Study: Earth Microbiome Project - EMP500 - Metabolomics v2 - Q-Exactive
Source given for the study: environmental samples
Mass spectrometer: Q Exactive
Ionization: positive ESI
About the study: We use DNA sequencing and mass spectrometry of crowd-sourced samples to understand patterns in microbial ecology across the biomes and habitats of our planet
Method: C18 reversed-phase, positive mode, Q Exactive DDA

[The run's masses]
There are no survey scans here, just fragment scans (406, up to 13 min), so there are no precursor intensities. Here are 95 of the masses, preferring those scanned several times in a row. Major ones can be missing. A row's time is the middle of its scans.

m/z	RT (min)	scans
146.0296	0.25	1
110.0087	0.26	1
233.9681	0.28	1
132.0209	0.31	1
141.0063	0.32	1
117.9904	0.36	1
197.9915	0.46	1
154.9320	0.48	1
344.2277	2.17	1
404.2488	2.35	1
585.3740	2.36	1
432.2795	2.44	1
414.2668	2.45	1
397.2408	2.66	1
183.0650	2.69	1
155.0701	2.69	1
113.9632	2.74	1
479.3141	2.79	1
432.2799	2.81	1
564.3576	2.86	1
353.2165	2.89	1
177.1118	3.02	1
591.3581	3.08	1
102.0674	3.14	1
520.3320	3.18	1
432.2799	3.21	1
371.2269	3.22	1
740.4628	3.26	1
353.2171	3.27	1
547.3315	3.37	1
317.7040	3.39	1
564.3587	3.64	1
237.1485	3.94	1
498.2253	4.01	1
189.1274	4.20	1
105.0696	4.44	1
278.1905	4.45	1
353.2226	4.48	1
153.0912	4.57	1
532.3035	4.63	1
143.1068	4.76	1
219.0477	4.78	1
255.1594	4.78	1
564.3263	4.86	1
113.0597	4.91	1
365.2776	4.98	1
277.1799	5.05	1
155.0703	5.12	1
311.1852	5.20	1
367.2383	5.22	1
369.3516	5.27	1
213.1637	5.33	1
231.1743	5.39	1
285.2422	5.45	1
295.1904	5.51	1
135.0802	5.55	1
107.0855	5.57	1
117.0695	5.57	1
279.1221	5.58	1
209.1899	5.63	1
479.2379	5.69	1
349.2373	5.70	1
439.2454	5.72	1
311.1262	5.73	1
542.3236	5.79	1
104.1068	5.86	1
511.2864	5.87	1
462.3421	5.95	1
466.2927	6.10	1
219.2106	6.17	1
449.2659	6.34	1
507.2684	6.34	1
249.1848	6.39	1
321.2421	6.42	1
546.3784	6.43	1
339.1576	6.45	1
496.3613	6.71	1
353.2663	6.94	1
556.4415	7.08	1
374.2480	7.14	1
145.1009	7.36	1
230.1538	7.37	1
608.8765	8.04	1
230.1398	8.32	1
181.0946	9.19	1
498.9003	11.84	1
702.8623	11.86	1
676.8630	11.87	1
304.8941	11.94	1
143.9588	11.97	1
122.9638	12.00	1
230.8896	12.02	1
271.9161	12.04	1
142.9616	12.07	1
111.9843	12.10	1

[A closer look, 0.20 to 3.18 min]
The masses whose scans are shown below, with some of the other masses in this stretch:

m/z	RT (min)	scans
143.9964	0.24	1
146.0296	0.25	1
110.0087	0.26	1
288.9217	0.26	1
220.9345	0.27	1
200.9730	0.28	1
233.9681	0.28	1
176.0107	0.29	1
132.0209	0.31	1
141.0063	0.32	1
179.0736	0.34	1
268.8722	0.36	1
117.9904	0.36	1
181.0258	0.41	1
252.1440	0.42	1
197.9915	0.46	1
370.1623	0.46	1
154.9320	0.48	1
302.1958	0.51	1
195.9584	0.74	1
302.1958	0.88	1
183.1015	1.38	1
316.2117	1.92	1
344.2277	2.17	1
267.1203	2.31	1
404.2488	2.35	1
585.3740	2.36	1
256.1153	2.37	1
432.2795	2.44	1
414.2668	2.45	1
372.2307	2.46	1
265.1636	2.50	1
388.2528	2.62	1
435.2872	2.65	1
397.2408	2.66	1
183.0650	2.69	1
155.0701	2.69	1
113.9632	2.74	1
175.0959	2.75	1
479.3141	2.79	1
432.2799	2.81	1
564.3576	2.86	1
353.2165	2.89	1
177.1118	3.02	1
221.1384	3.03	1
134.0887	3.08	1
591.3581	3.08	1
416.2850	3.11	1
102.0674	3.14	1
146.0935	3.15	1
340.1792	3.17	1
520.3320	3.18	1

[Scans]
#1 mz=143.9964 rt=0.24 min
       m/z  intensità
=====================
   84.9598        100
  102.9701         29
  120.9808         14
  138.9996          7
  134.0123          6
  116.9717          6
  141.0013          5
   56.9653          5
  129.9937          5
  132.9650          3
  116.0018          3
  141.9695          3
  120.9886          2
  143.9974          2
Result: Likely inorganic or metal-containing ion. Estimated probability 0.80.

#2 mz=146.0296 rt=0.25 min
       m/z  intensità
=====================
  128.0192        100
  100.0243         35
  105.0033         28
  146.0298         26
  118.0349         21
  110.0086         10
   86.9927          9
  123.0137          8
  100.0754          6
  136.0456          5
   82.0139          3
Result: Reads as magnesium adduct ion (MgC3H8NO4+). Estimated probability 0.95.

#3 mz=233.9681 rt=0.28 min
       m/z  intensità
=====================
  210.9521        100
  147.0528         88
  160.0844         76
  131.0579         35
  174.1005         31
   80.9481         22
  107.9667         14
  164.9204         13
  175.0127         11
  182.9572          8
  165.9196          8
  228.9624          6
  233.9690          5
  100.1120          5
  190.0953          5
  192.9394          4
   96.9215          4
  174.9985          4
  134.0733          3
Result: Likely inorganic or metal-containing ion. A better scan would help confirm this. Estimated probability 0.78.

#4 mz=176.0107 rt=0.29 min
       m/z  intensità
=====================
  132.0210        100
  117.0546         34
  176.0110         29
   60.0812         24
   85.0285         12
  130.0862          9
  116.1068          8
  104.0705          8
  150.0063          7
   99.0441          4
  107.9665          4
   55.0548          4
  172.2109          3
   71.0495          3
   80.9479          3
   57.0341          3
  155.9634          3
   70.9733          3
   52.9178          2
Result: Tentatively Homarine, C[n+]1ccccc1C(=O)[O-] (C7H7NO2, [M+K]+). Another ion of the same compound would help confirm this. Estimated probability 0.65.
Fragment ions:
  176.0110 precursor
  132.0210 C6H7KN+ loss of CO2
  85.0285 C4H5O2+ loss of C3H2KN

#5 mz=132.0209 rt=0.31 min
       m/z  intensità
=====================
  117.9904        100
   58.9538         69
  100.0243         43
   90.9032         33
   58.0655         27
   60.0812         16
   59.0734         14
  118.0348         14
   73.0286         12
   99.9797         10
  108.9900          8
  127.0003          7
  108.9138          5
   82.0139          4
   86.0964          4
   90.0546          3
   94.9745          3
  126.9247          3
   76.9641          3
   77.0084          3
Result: No confident match or formula.

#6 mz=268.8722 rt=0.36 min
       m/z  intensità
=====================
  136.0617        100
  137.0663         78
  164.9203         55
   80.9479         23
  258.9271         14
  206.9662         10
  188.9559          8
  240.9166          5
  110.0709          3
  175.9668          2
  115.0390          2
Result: Likely inorganic or metal-containing ion. A better scan would help confirm this. Estimated probability 0.78.

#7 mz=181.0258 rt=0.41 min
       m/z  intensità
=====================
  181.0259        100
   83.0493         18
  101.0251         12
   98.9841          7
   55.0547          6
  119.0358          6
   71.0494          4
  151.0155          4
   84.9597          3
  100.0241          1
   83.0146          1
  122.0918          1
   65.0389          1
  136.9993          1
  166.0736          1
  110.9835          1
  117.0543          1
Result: Best ion formula, uncertain: C5H10O5P+. Estimated probability 0.67.
Fragment ions:
  181.0259 precursor
  151.0155 C4H8O4P+ loss of CH2O
  98.9841 H4O4P+ loss of C5H6O
  83.0493 C5H7O+ loss of H3PO4
  71.0494 C4H7O+
  65.0389 C5H5+
  55.0547 C4H7+
Ranked candidates for C5H9O5P [M+H]+:
  O=P12OCC(CO)(CO1)CO2, p=0.15
  O=P1(O)OCC2(COC2)CO1 (in silico), p=0.04
  something else, p=0.81

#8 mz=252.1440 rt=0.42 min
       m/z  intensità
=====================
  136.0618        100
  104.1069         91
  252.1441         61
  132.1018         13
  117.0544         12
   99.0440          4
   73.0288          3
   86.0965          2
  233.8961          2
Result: Ion C10H22NO6+, likely [M]+ of C10H22NO6; structure open. A better scan would help confirm this. Estimated probability 0.74.
Fragment ions:
  252.1441 precursor
  132.1018 C6H14NO2+
  117.0544 C5H9O3+
  104.1069 C5H14NO+
  99.0440 C5H7O2+
Ranked candidates for C10H22NO6 [M]+:
  C[N+](C)(C)CCOC(=O)C(O)C(O)C(O)CO (in silico), p=0.14
  something else, p=0.86

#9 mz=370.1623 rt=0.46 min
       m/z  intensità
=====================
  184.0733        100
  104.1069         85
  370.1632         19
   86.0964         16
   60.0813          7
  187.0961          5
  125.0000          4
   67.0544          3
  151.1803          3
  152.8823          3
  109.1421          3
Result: Tentatively the lipid LPC 6:1;O (C14H28NO8P, [M+H]+). Estimated probability 0.86.
Fragment ions:
  370.1632 precursor
  187.0961 C9H15O4+
  184.0733 C5H15NO4P+
  125.0000 C2H6O4P+
  104.1069 C5H14NO+
  86.0964 C5H12N+
  60.0813 C3H10N+

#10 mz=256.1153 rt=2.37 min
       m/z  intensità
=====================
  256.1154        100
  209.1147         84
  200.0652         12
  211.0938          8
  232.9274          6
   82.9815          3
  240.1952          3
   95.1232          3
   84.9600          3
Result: Best ion formula, uncertain: C10H19NNaO5+.

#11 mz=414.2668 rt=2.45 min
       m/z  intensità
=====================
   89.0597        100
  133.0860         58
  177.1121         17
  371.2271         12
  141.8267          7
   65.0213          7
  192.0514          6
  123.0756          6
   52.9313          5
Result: Small ions: 133.0860 C6H13O3+, 89.0597 C4H9O2+. Commonly read as 133.0860 (polyethylene glycol unit), 89.0597 (polyethylene glycol unit), though other structures fit.

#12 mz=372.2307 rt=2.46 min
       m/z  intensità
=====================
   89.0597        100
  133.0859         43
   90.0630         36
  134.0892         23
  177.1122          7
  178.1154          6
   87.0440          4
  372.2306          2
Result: [M+H]+ of C16H34O9, probably Octaethylene glycol, OCCOCCOCCOCCOCCOCCOCCOCCO. What was isolated is the M+1 isotope of that ion. Estimated probability 0.83.

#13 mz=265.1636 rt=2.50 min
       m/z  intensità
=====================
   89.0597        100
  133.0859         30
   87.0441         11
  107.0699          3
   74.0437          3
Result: Best ion formula, uncertain: C12H25O6+. Estimated probability 0.89. Class: Organooxygen compounds.
Fragment ions:
  133.0859 C6H13O3+
  89.0597 C4H9O2+
  87.0441 C4H7O2+

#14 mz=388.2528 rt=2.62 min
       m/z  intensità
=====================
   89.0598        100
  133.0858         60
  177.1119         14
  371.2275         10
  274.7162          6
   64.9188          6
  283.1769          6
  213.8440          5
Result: [M+NH4]+ of C16H34O9, probably Octaethylene glycol, OCCOCCOCCOCCOCCOCCOCCOCCO. Estimated probability 0.89.
Fragment ions:
  371.2275 C16H35O9+ loss of NH3
  177.1119 C8H17O4+ (piece *CCOCCOCCOCCO)
  133.0858 C6H13O3+ (piece *CCOCCOCCO)
  89.0598 C4H9O2+ (piece *CCOCCO)
Ranked candidates for C16H34O9 [M+NH4]+:
  Octaethylene glycol, OCCOCCOCCOCCOCCOCCOCCOCCO, p=0.89
  something else, p=0.11

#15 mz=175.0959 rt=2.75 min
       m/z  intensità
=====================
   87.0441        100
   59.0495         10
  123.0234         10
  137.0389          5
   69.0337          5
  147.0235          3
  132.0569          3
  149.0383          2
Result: Ion C8H15O4+, likely [M+H]+ of C8H14O4; structure open. Estimated probability 0.83.
Fragment ions:
  87.0441 C4H7O2+ loss of C4H8O2
  69.0337 C4H5O+
  59.0495 C3H7O+

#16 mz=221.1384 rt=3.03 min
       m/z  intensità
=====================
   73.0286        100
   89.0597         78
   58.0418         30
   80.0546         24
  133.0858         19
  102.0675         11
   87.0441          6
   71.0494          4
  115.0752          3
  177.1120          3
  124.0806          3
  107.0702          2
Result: Tentatively 15-Crown-5, C1COCCOCCOCCOCCO1 (C10H20O5, [M+H]+). Estimated probability 0.67. Class: Organooxygen compounds.
Fragment ions:
  133.0858 C6H13O3+ loss of C4H8O2
  89.0597 C4H9O2+
  87.0441 C4H7O2+
  73.0286 C3H5O2+
Ranked candidates:
  15-Crown-5, C1COCCOCCOCCOCCO1 as [M+H]+, p=0.67
  pentaethylene glycol, OCCOCCOCCOCCOCCO as [M+H-H2O]+, p=0.04
  something else, p=0.29

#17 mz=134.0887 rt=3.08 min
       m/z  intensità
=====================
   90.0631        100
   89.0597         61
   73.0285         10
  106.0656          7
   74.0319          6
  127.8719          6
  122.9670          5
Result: Best ion formula, uncertain: C6H13O3+. What was isolated is the M+1 isotope of that ion.

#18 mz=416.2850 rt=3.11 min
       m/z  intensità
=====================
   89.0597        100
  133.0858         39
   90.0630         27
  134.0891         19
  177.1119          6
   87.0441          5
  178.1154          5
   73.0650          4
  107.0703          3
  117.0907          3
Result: Ion C18H42NO9+, likely [M+NH4]+ of C18H38O9; structure open. Estimated probability 0.77.
Fragment ions:
  177.1119 C8H17O4+
  133.0858 C6H13O3+
  89.0597 C4H9O2+
  87.0441 C4H7O2+
Ranked candidates for C18H38O9 [M+NH4]+:
  3,6,9,12,15,18,21,24-octaoxahexacosan-1-ol, CCOCCOCCOCCOCCOCCOCCOCCOCCO, p=0.48
  OCCOCCOCCOCCCCOCCOCCOCCOCCO, p=0.06
  something else, p=0.46

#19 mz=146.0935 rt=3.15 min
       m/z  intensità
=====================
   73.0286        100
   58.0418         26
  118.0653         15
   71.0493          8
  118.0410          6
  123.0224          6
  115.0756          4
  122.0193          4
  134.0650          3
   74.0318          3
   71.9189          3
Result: Small ions: 73.0286 C3H5O2+, 71.0493 C4H7O+.

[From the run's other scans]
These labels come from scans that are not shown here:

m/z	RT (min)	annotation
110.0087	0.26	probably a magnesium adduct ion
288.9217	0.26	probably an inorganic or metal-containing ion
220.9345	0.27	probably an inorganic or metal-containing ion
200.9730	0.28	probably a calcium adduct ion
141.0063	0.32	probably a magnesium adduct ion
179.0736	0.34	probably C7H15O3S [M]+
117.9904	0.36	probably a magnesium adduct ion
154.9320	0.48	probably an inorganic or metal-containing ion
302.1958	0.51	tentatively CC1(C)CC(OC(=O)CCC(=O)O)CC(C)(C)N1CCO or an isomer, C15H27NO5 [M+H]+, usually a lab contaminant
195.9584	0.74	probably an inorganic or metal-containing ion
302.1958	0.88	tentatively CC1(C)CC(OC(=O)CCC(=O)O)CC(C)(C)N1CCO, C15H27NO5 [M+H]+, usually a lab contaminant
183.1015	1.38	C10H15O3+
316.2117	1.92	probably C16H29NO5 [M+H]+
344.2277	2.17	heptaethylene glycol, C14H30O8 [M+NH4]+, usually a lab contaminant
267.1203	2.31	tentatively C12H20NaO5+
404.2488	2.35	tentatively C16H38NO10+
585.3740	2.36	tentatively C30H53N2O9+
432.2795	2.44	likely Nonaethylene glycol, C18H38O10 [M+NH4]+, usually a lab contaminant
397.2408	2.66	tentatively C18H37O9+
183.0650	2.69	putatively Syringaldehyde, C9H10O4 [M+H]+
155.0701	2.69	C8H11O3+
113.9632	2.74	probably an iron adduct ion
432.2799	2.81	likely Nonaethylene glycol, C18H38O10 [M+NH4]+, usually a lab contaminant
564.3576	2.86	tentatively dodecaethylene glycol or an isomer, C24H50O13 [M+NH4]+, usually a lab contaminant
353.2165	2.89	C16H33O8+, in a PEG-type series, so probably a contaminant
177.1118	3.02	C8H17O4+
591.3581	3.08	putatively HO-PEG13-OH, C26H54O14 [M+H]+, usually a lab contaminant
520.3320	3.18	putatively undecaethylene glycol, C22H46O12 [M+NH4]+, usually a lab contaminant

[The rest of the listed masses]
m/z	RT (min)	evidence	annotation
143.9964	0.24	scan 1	probably an inorganic or metal-containing ion
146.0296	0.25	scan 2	probably a magnesium adduct ion
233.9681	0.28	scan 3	probably an inorganic or metal-containing ion
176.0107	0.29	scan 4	tentatively Homarine, C7H7NO2 [M+K]+
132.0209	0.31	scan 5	unknown
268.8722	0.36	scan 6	probably an inorganic or metal-containing ion
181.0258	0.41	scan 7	tentatively C5H10O5P+
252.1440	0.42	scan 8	probably C10H22NO6 [M]+
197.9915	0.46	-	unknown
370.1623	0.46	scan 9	tentatively LPC 6:1;O, C14H28NO8P [M+H]+
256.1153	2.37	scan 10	tentatively C10H19NNaO5+
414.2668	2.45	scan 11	unknown
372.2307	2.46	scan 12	perhaps an isotope peak of C16H35O9+
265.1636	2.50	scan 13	tentatively C12H25O6+, in a PEG-type series, so probably a contaminant
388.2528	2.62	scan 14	likely Octaethylene glycol, C16H34O9 [M+NH4]+, usually a lab contaminant
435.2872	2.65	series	likely a PEG-type polymer or detergent, one of a series with steps of C2H4O
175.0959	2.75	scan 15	probably C8H14O4 [M+H]+
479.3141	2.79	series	likely a PEG-type polymer or detergent, one of a series with steps of C2H4O
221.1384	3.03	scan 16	tentatively 15-Crown-5, C10H20O5 [M+H]+, usually a lab contaminant
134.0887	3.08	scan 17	perhaps an isotope peak of C6H13O3+
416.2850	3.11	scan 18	probably C18H38O9 [M+NH4]+
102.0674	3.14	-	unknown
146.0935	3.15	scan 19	unknown
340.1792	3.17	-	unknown